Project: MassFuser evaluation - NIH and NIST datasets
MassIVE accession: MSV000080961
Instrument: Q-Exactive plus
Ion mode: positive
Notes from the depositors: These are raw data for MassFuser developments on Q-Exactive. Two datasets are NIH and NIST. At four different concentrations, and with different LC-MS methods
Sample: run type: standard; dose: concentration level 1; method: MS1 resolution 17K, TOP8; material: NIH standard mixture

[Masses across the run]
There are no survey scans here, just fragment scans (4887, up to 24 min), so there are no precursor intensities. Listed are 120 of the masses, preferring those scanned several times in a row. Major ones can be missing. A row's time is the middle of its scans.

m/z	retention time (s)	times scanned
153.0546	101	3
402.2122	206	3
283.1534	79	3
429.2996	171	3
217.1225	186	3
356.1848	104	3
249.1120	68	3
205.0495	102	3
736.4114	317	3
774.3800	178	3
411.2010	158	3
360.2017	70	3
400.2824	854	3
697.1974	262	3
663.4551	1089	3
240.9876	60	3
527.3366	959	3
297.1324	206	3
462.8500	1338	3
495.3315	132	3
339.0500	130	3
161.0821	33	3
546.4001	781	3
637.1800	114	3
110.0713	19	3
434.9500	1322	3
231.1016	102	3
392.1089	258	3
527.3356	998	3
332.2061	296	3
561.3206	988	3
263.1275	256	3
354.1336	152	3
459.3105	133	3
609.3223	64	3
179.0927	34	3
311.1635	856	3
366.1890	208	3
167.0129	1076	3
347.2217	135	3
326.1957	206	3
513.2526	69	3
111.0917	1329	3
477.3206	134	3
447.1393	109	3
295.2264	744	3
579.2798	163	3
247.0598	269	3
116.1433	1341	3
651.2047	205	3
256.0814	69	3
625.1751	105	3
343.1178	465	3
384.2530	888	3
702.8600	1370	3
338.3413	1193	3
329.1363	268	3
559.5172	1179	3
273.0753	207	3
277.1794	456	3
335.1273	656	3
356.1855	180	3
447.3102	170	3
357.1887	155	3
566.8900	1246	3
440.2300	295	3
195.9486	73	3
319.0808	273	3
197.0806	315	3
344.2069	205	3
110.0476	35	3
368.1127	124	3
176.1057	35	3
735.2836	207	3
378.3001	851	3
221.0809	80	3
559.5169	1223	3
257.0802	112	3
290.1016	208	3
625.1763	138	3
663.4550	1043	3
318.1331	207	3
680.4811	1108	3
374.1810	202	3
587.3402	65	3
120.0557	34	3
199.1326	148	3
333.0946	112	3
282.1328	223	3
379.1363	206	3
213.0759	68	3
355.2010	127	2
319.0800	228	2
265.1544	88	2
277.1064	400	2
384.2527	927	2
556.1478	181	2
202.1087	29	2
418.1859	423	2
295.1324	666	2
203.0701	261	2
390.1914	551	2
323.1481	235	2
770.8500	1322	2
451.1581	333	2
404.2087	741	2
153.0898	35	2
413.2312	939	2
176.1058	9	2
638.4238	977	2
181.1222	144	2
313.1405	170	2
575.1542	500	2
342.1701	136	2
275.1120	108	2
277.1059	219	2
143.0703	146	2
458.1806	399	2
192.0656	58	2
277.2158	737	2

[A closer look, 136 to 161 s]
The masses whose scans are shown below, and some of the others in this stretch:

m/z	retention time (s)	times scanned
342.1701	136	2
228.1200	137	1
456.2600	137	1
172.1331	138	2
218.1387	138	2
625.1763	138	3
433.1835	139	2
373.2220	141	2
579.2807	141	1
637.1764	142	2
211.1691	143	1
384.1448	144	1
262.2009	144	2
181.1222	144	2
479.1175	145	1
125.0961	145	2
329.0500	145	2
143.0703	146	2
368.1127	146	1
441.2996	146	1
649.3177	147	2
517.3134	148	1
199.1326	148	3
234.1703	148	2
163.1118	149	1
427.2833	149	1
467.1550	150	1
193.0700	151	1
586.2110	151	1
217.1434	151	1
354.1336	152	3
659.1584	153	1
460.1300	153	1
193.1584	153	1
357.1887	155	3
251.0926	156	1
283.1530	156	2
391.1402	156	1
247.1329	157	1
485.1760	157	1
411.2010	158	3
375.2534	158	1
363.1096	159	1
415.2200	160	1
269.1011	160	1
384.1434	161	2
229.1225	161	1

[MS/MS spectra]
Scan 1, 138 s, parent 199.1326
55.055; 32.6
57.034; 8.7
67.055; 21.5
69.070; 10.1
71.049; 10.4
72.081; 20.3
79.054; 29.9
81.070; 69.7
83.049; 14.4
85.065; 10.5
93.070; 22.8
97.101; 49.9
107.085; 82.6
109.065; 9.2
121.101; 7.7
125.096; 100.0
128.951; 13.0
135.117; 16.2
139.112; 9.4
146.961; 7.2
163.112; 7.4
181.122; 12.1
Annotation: Composition C11H19O3+; not identified further. Estimated probability 1.00.
Annotated peaks: m/z 181.122 C11H17O2+ loss of H2O; m/z 163.112 C11H15O+ loss of 2 H2O; m/z 139.112 C9H15O+ loss of C2H4O2; m/z 135.117 C10H15+ loss of CH2O2 + H2O; m/z 125.096 C8H13O+ loss of C3H6O2; m/z 121.101 C9H13+ loss of C2H6O3; m/z 109.065 C7H9O+ loss of C4H10O2; m/z 107.085 C8H11+ loss of C3H8O3; m/z 97.101 C7H13+; m/z 93.070 C7H9+; m/z 85.065 C5H9O+; m/z 83.049 C5H7O+; m/z 81.070 C6H9+; m/z 79.054 C6H7+; m/z 71.049 C4H7O+; m/z 69.070 C5H9+; m/z 67.055 C5H7+; m/z 57.034 C3H5O+; m/z 55.055 C4H7+

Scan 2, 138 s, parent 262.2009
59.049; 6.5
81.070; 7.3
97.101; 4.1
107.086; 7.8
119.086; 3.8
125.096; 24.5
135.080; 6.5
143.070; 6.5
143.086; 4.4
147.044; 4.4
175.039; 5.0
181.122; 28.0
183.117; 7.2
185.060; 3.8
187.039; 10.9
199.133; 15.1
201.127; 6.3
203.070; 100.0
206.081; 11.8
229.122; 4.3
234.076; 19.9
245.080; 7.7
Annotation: Composition C13H28NO4+; not identified further. This scan alone may not settle the call. Much of the strong signal is not assigned to this ion.

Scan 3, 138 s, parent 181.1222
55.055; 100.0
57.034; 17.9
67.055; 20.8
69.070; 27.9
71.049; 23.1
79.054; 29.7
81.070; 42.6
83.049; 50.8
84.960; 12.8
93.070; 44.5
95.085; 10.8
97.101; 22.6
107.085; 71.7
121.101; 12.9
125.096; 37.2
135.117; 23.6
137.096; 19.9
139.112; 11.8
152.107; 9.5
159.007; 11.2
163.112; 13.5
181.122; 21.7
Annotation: Composition C11H17O2+; not identified further. Estimated probability 1.00.
Annotated peaks: m/z 181.122 precursor; m/z 163.112 C11H15O+ loss of H2O; m/z 139.112 C9H15O+ loss of C2H2O; m/z 137.096 C9H13O+ loss of C2H4O; m/z 135.117 C10H15+ loss of CH2O2; m/z 125.096 C8H13O+ loss of C3H4O; m/z 121.101 C9H13+ loss of C2H4O2; m/z 107.085 C8H11+ loss of C3H6O2; m/z 97.101 C7H13+ loss of C4H4O2; m/z 95.085 C7H11+ loss of C4H6O2; m/z 93.070 C7H9+ loss of C4H8O2; m/z 83.049 C5H7O+ loss of C6H10O; m/z 81.070 C6H9+; m/z 79.054 C6H7+; m/z 71.049 C4H7O+; m/z 69.070 C5H9+; m/z 67.055 C5H7+; m/z 57.034 C3H5O+; m/z 55.055 C4H7+

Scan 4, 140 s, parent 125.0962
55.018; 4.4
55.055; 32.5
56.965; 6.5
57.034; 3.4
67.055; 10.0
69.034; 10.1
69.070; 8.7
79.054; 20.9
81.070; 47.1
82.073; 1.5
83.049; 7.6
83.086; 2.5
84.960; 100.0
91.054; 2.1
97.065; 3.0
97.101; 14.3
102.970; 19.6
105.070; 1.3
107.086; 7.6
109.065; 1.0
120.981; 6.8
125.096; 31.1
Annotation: Ion C8H13O+, likely [M+H]+ of C8H12O; structure open. Estimated probability 0.75.
Annotated peaks: m/z 125.096 precursor; m/z 107.086 C8H11+ loss of H2O; m/z 97.101 C7H13+ loss of CO; m/z 83.049 C5H7O+ loss of C3H6; m/z 81.070 C6H9+ loss of C2H4O; m/z 79.054 C6H7+ loss of C2H6O; m/z 69.070 C5H9+ loss of C3H4O; m/z 69.034 C4H5O+ loss of C4H8; m/z 67.055 C5H7+ loss of C3H6O; m/z 55.055 C4H7+ loss of C4H6O; m/z 55.018 C3H3O+ loss of C5H10
Candidates for C8H12O [M+H]+, with the chance of each: 3,5-Dimethyl-2-cyclohexen-1-one, CC1=CC(=O)CC(C)C1: 0.04; 3,4-dimethylcyclohex-2-en-1-one, CC1=CC(=O)CCC1C: 0.04; 2,5-dimethylcyclohex-2-en-1-one, CC1=CCC(C)CC1=O: 0.04; something else: 0.88

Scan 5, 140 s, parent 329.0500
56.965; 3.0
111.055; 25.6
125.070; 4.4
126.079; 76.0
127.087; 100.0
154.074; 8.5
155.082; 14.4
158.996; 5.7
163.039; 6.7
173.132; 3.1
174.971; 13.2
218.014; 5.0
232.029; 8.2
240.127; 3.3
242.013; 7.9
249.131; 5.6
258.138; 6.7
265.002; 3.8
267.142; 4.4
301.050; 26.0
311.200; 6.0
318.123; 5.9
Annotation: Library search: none. No confident formula. Small ions: 127.087 C6H11N2O+, 111.055 C5H7N2O+.

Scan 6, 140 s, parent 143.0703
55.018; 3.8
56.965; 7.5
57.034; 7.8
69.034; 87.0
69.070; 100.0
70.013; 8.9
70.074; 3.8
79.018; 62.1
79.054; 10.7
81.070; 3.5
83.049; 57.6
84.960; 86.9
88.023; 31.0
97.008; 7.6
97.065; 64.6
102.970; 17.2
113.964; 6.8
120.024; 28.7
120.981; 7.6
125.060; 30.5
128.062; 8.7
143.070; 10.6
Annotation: Ion C7H11O3+, likely [M+H]+ of C7H10O3; structure open. Estimated probability 0.71.
Annotated peaks: m/z 143.070 precursor; m/z 125.060 C7H9O2+ loss of H2O; m/z 97.065 C6H9O+ loss of CH2O2; m/z 83.049 C5H7O+ loss of C2H4O2; m/z 79.054 C6H7+ loss of CH2O2 + H2O; m/z 79.018 C5H3O+; m/z 69.070 C5H9+ loss of C2H2O3; m/z 69.034 C4H5O+ loss of C3H6O2; m/z 57.034 C3H5O+ loss of C4H6O2
Candidates for C7H10O3 [M+H]+, with the chance of each: 5-Ethyl-3-hydroxy-4-methyl-2(5H)-furanone, (+)-, CCC1OC(=O)C(O)=C1C: 0.11; something else: 0.89

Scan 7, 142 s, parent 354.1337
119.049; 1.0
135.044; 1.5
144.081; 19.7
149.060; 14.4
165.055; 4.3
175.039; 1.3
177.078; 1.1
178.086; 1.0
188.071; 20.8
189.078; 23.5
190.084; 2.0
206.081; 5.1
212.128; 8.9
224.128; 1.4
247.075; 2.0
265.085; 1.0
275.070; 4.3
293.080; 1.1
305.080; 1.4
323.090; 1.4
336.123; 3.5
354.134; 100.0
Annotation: [M+H]+ of Protopine (C20H19NO5); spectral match. C1c2c(ccc3c2OCO3)CC(=O)c2cc3c(cc2CCN1C)OCO3 Alternative with the same formula: 3-methyl-8,10,20,22-tetraoxa-3-azapentacyclo[15.7.0.0,.0,.0,]tetracosa-1(17),5,7(11),12,18,23-hexaen-14-one (CN1Cc2cc3c(cc2CCC(=O)c2cc4c(cc2C1)OCO4)OCO3).
Annotated peaks: m/z 354.134 precursor; m/z 336.123 C20H18NO4+ loss of H2O; m/z 323.090 C19H15O5+ loss of CH5N; m/z 305.080 C19H13O4+; m/z 293.080 C18H13O4+ loss of C2H7NO; m/z 275.070 C18H11O3+; m/z 265.085 C17H13O3+ loss of C3H7NO2; m/z 247.075 C17H11O2+; m/z 206.081 C11H12NO3+; m/z 189.078 C11H11NO2+•; m/z 188.071 C11H10NO2+; m/z 178.086 C10H12NO2+; m/z 175.039 C10H7O3+; m/z 165.055 C9H9O3+; m/z 149.060 C9H9O2+; m/z 144.081 C10H10N+; m/z 135.044 C8H7O2+

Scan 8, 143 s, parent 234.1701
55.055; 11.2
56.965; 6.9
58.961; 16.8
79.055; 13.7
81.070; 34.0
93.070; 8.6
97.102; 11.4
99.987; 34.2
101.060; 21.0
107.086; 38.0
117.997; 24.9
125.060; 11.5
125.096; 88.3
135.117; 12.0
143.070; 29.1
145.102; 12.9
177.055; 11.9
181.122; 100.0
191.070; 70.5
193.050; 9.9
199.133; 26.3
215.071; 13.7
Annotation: [M+NH4]+ of C11H20O4; a weak lead is CCC(O)CC1CCC(C(C)C(=O)O)O1 or something close to it. Estimated probability 0.53.
Annotated peaks: m/z 199.133 C11H19O3+ loss of H2O + NH3; m/z 181.122 C11H17O2+ loss of 2 H2O + NH3; m/z 145.102 C11H13+; m/z 135.117 C10H15+; m/z 125.096 C8H13O+; m/z 125.060 C7H9O2+; m/z 107.086 C8H11+; m/z 101.060 C5H9O2+; m/z 97.102 C7H13+; m/z 93.070 C7H9+; m/z 81.070 C6H9+; m/z 79.055 C6H7+; m/z 55.055 C4H7+
Candidates for C11H20O4 [M+NH4]+, with the chance of each: CCC(O)CC1CCC(C(C)C(=O)O)O1: 0.38; 4-hydroxy-6-[(2R)-2-hydroxybutyl]-3,5-dimethyloxan-2-one, CCC(O)CC1OC(=O)C(C)C(O)C1C: 0.12; 4-hydroxy-7-[(2R)-2-hydroxybutyl]-3-methyloxepan-2-one, CCC(O)CC1CCC(O)C(C)C(=O)O1: 0.04; something else: 0.46

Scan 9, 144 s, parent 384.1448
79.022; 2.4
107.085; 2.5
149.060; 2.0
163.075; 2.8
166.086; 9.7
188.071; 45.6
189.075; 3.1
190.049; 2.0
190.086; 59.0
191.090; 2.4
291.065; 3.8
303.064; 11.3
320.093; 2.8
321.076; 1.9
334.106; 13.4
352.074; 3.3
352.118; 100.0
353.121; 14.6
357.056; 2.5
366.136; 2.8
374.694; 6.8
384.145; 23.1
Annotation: C21H21NO6, [M+H]+: Rhoeadine or an isomer (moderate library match). COC1OC2c3cc4c(cc3CCN(C)C2c2ccc3c(c21)OCO3)OCO4.
Annotated peaks: m/z 384.145 precursor; m/z 366.136 C21H20NO5+ loss of H2O; m/z 352.118 C20H18NO5+ loss of CH4O; m/z 334.106 C20H16NO4+; m/z 320.093 C19H14NO4+; m/z 303.064 C19H11O4+; m/z 291.065 C18H11O4+; m/z 190.086 C11H12NO2+; m/z 190.049 C10H8NO3+; m/z 188.071 C11H10NO2+; m/z 149.060 C9H9O2+

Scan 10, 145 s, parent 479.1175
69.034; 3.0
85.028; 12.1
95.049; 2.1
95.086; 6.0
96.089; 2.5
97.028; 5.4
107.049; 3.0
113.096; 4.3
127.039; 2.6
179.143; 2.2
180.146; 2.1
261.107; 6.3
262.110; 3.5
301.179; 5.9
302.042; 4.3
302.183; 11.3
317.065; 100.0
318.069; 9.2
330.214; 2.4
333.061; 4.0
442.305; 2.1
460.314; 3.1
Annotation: [M+H]+ of C22H22O12. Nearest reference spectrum Isorhamnetin-3-O-glucoside, COc1cc(-c2oc3cc(O)cc(O)c3c(=O)c2OC2OC(CO)C(O)C(O)C2O)ccc1O; the fit is partial, so an isomer is as likely.
Annotated peaks: m/z 317.065 C16H13O7+; m/z 127.039 C6H7O3+; m/z 97.028 C5H5O2+; m/z 85.028 C4H5O2+; m/z 69.034 C4H5O+

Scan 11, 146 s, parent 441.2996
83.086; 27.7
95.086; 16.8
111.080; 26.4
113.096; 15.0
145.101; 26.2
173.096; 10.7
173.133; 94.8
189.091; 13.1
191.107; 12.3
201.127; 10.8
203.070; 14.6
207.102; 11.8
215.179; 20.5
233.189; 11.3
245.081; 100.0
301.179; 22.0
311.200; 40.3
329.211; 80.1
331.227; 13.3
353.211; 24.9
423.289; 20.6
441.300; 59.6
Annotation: Ion formula probably C28H41O4+. Estimated probability 0.87.
Annotated peaks: m/z 441.300 precursor; m/z 423.289 C28H39O3+ loss of H2O; m/z 353.211 C23H29O3+ loss of C5H12O; m/z 331.227 C21H31O3+; m/z 329.211 C21H29O3+; m/z 311.200 C21H27O2+; m/z 301.179 C19H25O3+; m/z 245.081 C14H13O4+; m/z 233.189 C16H25O+; m/z 215.179 C16H23+; m/z 207.102 C12H15O3+; m/z 203.070 C12H11O3+; m/z 201.127 C14H17O+; m/z 191.107 C12H15O2+; m/z 189.091 C12H13O2+; m/z 173.133 C13H17+; m/z 173.096 C12H13O+; m/z 145.101 C11H13+; m/z 113.096 C7H13O+; m/z 111.080 C7H11O+; m/z 95.086 C7H11+; m/z 83.086 C6H11+

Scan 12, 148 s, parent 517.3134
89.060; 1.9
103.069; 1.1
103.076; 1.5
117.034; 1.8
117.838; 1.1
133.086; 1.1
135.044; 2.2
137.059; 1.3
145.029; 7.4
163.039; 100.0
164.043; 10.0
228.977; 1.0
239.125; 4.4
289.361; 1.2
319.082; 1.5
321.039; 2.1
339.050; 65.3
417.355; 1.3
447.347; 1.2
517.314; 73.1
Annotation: Tentatively CC(CC(O)C(C)(O)C1CCC2(O)C3=C(CCC12C)C1(C)CC(O)C(O)CC1C(=O)C3)C(C)(C)O (C28H46O7, [M+Na]+). Another ion of the same compound would help confirm this. Estimated probability 0.52.
Annotated peaks: m/z 517.314 precursor; m/z 239.125 C11H20NaO4+; m/z 163.039 C9H7O3+; m/z 145.029 C9H5O2+

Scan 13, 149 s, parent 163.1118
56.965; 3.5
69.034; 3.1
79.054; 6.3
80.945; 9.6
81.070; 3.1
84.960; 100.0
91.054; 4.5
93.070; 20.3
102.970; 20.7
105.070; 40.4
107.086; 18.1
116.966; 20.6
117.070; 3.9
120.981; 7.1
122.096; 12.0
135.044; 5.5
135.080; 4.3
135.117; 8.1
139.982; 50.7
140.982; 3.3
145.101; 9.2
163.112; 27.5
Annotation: Ion formula probably C11H15O+. Much of the strong signal is not assigned to this ion.

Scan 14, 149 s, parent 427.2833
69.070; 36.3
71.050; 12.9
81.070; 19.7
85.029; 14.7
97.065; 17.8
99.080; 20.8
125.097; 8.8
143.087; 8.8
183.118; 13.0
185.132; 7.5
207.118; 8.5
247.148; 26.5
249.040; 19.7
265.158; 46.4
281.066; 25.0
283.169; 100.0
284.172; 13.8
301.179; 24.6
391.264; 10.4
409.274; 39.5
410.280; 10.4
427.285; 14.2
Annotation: Composition C27H39O4+; not identified further. Estimated probability 0.96.
Annotated peaks: m/z 427.285 precursor; m/z 409.274 C27H37O3+ loss of H2O; m/z 391.264 C27H35O2+ loss of 2 H2O; m/z 301.179 C19H25O3+; m/z 283.169 C19H23O2+; m/z 265.158 C19H21O+; m/z 207.118 C16H15+; m/z 185.132 C14H17+; m/z 143.087 C11H11+; m/z 125.097 C8H13O+; m/z 99.080 C6H11O+; m/z 97.065 C6H9O+; m/z 85.029 C4H5O2+; m/z 81.070 C6H9+; m/z 71.050 C4H7O+; m/z 69.070 C5H9+

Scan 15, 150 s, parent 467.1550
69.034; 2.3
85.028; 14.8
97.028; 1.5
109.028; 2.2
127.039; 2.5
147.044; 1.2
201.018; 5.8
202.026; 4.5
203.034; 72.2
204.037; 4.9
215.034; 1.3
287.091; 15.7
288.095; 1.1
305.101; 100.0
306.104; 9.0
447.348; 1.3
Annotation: Ion C22H27O11+, likely [M+H]+ of C22H26O11; structure open. Estimated probability 1.00.
Annotated peaks: m/z 305.101 C16H17O6+; m/z 287.091 C16H15O5+; m/z 203.034 C11H7O4+; m/z 85.028 C4H5O2+
Candidates for C22H26O11 [M+H]+, with the chance of each: CC(C)(OC1OC(CO)C(O)C(O)C1O)C(O)COc1c2ccoc2cc2oc(=O)ccc12: 0.27; CC(C)(OC1OC(CO)C(O)C(O)C1O)C(O)COc1c2occc2cc2ccc(=O)oc12: 0.04; something else: 0.69

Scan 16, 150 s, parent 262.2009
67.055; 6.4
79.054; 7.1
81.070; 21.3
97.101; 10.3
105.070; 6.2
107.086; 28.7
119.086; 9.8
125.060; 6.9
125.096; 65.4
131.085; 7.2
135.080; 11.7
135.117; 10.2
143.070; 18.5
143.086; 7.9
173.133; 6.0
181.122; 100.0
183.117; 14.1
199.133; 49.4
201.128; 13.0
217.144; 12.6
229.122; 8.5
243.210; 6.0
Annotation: Ion C13H28NO4+, likely [M+NH4]+ of C13H24O4; structure open. Estimated probability 0.95.
Annotated peaks: m/z 217.144 C11H21O4+ loss of C2H7N; m/z 199.133 C11H19O3+; m/z 181.122 C11H17O2+; m/z 173.133 C13H17+; m/z 143.086 C11H11+; m/z 143.070 C7H11O3+; m/z 135.117 C10H15+; m/z 135.080 C9H11O+; m/z 131.085 C10H11+; m/z 125.096 C8H13O+; m/z 125.060 C7H9O2+; m/z 119.086 C9H11+; m/z 107.086 C8H11+; m/z 105.070 C8H9+; m/z 97.101 C7H13+; m/z 81.070 C6H9+; m/z 79.054 C6H7+; m/z 67.055 C5H7+
Candidates for C13H24O4 [M+NH4]+, with the chance of each: ethyl homononactate, CCOC(=O)C(C)C1CCC(CC(O)CC)O1: 0.45; something else: 0.55

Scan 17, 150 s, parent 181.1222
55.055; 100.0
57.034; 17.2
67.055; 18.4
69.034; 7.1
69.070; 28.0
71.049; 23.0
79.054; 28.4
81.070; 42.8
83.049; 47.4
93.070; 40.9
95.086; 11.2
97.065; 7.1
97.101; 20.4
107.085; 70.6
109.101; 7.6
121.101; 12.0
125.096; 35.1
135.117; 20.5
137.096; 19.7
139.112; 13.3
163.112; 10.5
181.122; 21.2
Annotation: Appears at about the same time as scan 8, and together they fit one molecule, C11H20O4, as [M+NH4]+ there and [M+H-2H2O]+ here. That would make the ion C11H17O2+.
Annotated peaks: m/z 181.122 precursor; m/z 163.112 C11H15O+ loss of H2O; m/z 139.112 C9H15O+ loss of C2H2O; m/z 137.096 C9H13O+ loss of C2H4O; m/z 135.117 C10H15+ loss of CH2O2; m/z 125.096 C8H13O+ loss of C3H4O; m/z 121.101 C9H13+ loss of C2H4O2; m/z 109.101 C8H13+ loss of C3H4O2; m/z 107.085 C8H11+ loss of C3H6O2; m/z 97.101 C7H13+ loss of C4H4O2; m/z 97.065 C6H9O+ loss of C5H8O; m/z 95.086 C7H11+ loss of C4H6O2; m/z 93.070 C7H9+ loss of C4H8O2; m/z 83.049 C5H7O+ loss of C6H10O; m/z 81.070 C6H9+; m/z 79.054 C6H7+; m/z 71.049 C4H7O+; m/z 69.070 C5H9+; m/z 69.034 C4H5O+; m/z 67.055 C5H7+; m/z 57.034 C3H5O+; m/z 55.055 C4H7+

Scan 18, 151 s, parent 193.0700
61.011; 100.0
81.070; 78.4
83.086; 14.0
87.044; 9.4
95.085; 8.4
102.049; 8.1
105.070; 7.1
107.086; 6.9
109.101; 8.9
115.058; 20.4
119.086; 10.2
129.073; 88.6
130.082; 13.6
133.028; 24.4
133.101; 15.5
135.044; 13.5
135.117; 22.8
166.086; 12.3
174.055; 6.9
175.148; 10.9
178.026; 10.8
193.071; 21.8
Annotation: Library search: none. No confident formula. Small ions: 133.101 C10H13+, 119.086 C9H11+, 107.086 C8H11+, 105.070 C8H9+, 87.044 C4H7O2+, 81.070 C6H9+.

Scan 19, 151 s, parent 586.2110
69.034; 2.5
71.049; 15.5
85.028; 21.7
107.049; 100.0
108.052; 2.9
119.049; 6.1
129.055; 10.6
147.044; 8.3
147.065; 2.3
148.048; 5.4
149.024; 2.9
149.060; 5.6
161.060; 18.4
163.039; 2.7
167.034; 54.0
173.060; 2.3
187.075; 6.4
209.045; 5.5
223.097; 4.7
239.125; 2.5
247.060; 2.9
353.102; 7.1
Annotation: Ion C26H36NO14+, likely [M+NH4]+ of C26H32O14; structure open. Estimated probability 0.98.
Annotated peaks: m/z 223.097 C12H15O4+; m/z 209.045 C10H9O5+; m/z 187.075 C12H11O2+; m/z 167.034 C8H7O4+; m/z 161.060 C10H9O2+; m/z 149.060 C9H9O2+; m/z 147.044 C9H7O2+; m/z 129.055 C6H9O3+; m/z 119.049 C8H7O+; m/z 107.049 C7H7O+; m/z 85.028 C4H5O2+; m/z 71.049 C4H7O+

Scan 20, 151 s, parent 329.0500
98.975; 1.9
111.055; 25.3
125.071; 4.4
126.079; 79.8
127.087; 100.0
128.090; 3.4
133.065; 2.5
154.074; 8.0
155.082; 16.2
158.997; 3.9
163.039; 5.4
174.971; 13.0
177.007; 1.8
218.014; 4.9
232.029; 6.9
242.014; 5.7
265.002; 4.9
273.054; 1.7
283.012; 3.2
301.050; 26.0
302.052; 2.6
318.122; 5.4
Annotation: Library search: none. Candidate ion formulas, none certain: C10H15N2NaO7P+ 0.11. Small ions: 127.087 C6H11N2O+, 111.055 C5H7N2O+.

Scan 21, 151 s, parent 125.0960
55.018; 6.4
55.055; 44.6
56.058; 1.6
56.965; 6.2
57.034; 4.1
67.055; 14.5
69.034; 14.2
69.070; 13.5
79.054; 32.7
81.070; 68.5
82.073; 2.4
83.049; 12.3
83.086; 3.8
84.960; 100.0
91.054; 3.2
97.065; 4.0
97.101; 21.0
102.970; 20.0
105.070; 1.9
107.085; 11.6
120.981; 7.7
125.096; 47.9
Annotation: Ion C8H13O+, likely [M+H]+ of C8H12O; structure open. Estimated probability 0.74.
Annotated peaks: m/z 125.096 precursor; m/z 107.085 C8H11+ loss of H2O; m/z 97.101 C7H13+ loss of CO; m/z 83.049 C5H7O+ loss of C3H6; m/z 81.070 C6H9+ loss of C2H4O; m/z 79.054 C6H7+ loss of C2H6O; m/z 69.070 C5H9+ loss of C3H4O; m/z 69.034 C4H5O+ loss of C4H8; m/z 67.055 C5H7+ loss of C3H6O; m/z 57.034 C3H5O+ loss of C5H8; m/z 55.055 C4H7+ loss of C4H6O; m/z 55.018 C3H3O+ loss of C5H10

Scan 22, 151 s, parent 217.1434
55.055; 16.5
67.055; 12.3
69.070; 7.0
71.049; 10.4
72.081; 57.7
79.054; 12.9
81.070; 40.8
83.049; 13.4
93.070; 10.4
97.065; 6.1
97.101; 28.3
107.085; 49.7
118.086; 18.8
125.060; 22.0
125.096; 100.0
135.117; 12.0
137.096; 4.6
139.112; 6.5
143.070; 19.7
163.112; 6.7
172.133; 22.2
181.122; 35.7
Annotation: Elutes with scan 8, and together they fit one molecule, C11H20O4, as [M+NH4]+ there and [M+H]+ here. That would make the ion C11H21O4+.
Annotated peaks: m/z 181.122 C11H17O2+ loss of 2 H2O; m/z 163.112 C11H15O+ loss of 3 H2O; m/z 143.070 C7H11O3+ loss of C4H10O; m/z 139.112 C9H15O+ loss of C2H6O3; m/z 137.096 C9H13O+; m/z 135.117 C10H15+; m/z 125.096 C8H13O+ loss of C3H8O3; m/z 107.085 C8H11+; m/z 97.101 C7H13+; m/z 97.065 C6H9O+; m/z 93.070 C7H9+; m/z 83.049 C5H7O+; m/z 81.070 C6H9+; m/z 79.054 C6H7+; m/z 71.049 C4H7O+; m/z 69.070 C5H9+; m/z 67.055 C5H7+; m/z 55.055 C4H7+
Candidates for C11H20O4 [M+H]+, with the chance of each: CCC(O)CC1CCC(C(C)C(=O)O)O1: 0.21; CC(O)C(C)C1CCC(C(C)C(=O)O)O1 (in silico): 0.09; 4,6-dihydroxy-3,5,7,8-tetramethyloxocan-2-one, CC1OC(=O)C(C)C(O)C(C)C(O)C1C: 0.05; 4-hydroxy-7-[(2R)-2-hydroxybutyl]-3-methyloxepan-2-one, CCC(O)CC1CCC(O)C(C)C(=O)O1: 0.03; something else: 0.62

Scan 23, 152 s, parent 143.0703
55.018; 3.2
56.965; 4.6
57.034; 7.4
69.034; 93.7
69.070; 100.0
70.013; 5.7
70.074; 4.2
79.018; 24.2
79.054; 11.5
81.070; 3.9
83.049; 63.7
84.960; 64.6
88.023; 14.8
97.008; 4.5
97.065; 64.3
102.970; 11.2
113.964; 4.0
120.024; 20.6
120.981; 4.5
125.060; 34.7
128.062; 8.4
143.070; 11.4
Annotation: Ion C7H11O3+, likely [M+H]+ of C7H10O3; structure open. Estimated probability 0.71.
Annotated peaks: m/z 143.070 precursor; m/z 125.060 C7H9O2+ loss of H2O; m/z 97.065 C6H9O+ loss of CH2O2; m/z 83.049 C5H7O+ loss of C2H4O2; m/z 79.054 C6H7+ loss of CH2O2 + H2O; m/z 79.018 C5H3O+; m/z 69.070 C5H9+ loss of C2H2O3; m/z 69.034 C4H5O+ loss of C3H6O2; m/z 57.034 C3H5O+ loss of C4H6O2

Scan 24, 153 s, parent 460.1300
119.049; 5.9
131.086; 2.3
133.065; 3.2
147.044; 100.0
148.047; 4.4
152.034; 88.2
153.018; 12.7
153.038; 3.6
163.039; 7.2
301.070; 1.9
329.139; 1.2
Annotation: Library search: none. No confident formula.

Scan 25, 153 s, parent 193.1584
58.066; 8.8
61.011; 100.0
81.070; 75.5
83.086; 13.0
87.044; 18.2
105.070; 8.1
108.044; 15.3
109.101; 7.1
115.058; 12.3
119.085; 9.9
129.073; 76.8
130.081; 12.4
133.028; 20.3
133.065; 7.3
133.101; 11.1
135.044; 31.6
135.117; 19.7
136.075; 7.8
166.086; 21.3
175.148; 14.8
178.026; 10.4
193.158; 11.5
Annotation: Composition C13H21O+; not identified further. Another ion of the same compound would help confirm this. Much of the strong signal is not assigned to this ion.

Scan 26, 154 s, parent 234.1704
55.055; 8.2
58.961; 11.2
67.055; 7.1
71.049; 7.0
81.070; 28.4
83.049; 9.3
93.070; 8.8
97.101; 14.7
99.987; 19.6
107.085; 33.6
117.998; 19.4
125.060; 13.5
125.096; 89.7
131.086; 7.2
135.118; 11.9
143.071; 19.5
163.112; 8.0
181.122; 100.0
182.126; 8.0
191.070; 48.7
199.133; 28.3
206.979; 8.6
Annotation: [M+NH4]+ of C11H20O4; a weak lead is CCC(O)CC1CCC(C(C)C(=O)O)O1 or something close to it. Estimated probability 0.54.
Annotated peaks: m/z 199.133 C11H19O3+ loss of H2O + NH3; m/z 181.122 C11H17O2+ loss of 2 H2O + NH3; m/z 163.112 C11H15O+; m/z 135.118 C10H15+; m/z 131.086 C10H11+; m/z 125.096 C8H13O+; m/z 125.060 C7H9O2+; m/z 107.085 C8H11+; m/z 97.101 C7H13+; m/z 93.070 C7H9+; m/z 83.049 C5H7O+; m/z 81.070 C6H9+; m/z 71.049 C4H7O+; m/z 67.055 C5H7+; m/z 55.055 C4H7+
Candidates for C11H20O4 [M+NH4]+, with the chance of each: CCC(O)CC1CCC(C(C)C(=O)O)O1: 0.38; 4-hydroxy-6-[(2R)-2-hydroxybutyl]-3,5-dimethyloxan-2-one, CCC(O)CC1OC(=O)C(C)C(O)C1C: 0.12; 4-hydroxy-7-[(2R)-2-hydroxybutyl]-3-methyloxepan-2-one, CCC(O)CC1CCC(O)C(C)C(=O)O1: 0.04; something else: 0.46

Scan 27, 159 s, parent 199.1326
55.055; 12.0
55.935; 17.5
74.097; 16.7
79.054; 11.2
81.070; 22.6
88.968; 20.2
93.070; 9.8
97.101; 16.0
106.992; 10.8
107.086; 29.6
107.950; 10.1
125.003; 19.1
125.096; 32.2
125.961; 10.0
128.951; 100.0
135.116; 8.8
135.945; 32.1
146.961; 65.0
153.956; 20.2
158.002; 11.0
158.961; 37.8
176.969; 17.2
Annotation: This mass peaks at the same time as that of scan 8, and the two masses fit one molecule, C11H20O4, as [M+NH4]+ there and [M+H-H2O]+ here. That would make the ion C11H19O3+.

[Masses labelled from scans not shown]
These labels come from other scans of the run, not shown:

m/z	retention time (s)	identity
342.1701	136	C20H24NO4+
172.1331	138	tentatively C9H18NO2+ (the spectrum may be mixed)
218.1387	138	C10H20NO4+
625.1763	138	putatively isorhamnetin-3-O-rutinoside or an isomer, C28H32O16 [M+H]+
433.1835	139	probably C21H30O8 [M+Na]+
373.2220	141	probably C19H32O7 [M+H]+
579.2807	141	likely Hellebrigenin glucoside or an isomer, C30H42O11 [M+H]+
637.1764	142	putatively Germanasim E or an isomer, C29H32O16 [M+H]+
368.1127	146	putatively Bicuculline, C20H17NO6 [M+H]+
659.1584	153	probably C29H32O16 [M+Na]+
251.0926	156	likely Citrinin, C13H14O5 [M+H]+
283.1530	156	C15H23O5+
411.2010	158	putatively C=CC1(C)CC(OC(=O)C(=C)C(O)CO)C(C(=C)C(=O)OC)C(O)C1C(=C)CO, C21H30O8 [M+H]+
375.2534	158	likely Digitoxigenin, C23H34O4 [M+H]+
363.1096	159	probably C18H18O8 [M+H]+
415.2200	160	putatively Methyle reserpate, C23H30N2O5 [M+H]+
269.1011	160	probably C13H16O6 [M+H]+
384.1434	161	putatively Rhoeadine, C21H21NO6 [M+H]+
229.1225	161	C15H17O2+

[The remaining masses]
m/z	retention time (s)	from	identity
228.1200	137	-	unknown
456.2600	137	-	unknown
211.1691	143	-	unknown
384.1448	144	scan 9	tentatively Rhoeadine or an isomer, C21H21NO6 [M+H]+
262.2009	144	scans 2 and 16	probably C13H24O4 [M+NH4]+
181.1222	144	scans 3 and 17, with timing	probably [M+H-2H2O]+ of the molecule that gives 234.1703 (tentatively CCC(O)CC1CCC(C(C)C(=O)O)O1 or an isomer)
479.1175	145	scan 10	tentatively Isorhamnetin-3-O-glucoside or an isomer, C22H22O12 [M+H]+
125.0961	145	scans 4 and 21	probably C8H12O [M+H]+
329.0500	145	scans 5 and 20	unknown
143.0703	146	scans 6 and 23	probably C7H10O3 [M+H]+
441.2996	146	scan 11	tentatively C28H41O4+
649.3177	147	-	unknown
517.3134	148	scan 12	tentatively CC(CC(O)C(C)(O)C1CCC2(O)C3=C(CCC12C)C1(C)CC(O)C(O)CC1C(=O)C3)C(C)(C)O, C28H46O7 [M+Na]+
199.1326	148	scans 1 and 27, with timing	probably [M+H-H2O]+ of the molecule that gives 234.1703 (tentatively CCC(O)CC1CCC(C(C)C(=O)O)O1 or an isomer)
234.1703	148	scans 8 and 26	tentatively CCC(O)CC1CCC(C(C)C(=O)O)O1 or an isomer, C11H20O4 [M+NH4]+
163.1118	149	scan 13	tentatively C11H15O+ (the spectrum may be mixed)
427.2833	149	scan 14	C27H39O4+
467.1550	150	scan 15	probably C22H26O11 [M+H]+
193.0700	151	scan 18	unknown
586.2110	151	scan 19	probably C26H32O14 [M+NH4]+
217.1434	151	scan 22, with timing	probably [M+H]+ of the molecule that gives 234.1703 (tentatively CCC(O)CC1CCC(C(C)C(=O)O)O1 or an isomer)
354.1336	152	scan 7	putatively Protopine or an isomer, C20H19NO5 [M+H]+
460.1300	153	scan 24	unknown
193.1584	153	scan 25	probably C13H21O+ (the spectrum may be mixed)
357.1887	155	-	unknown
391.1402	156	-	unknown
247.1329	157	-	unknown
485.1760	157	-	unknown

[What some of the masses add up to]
- At 148 s, 4 masses probably come from one molecule, tentatively CCC(O)CC1CCC(C(C)C(=O)O)O1 or an isomer (C11H20O4): 234.1703 [M+NH4]+, 217.1434 [M+H]+, 199.1326 [M+H-H2O]+ and 181.1222 [M+H-2H2O]+.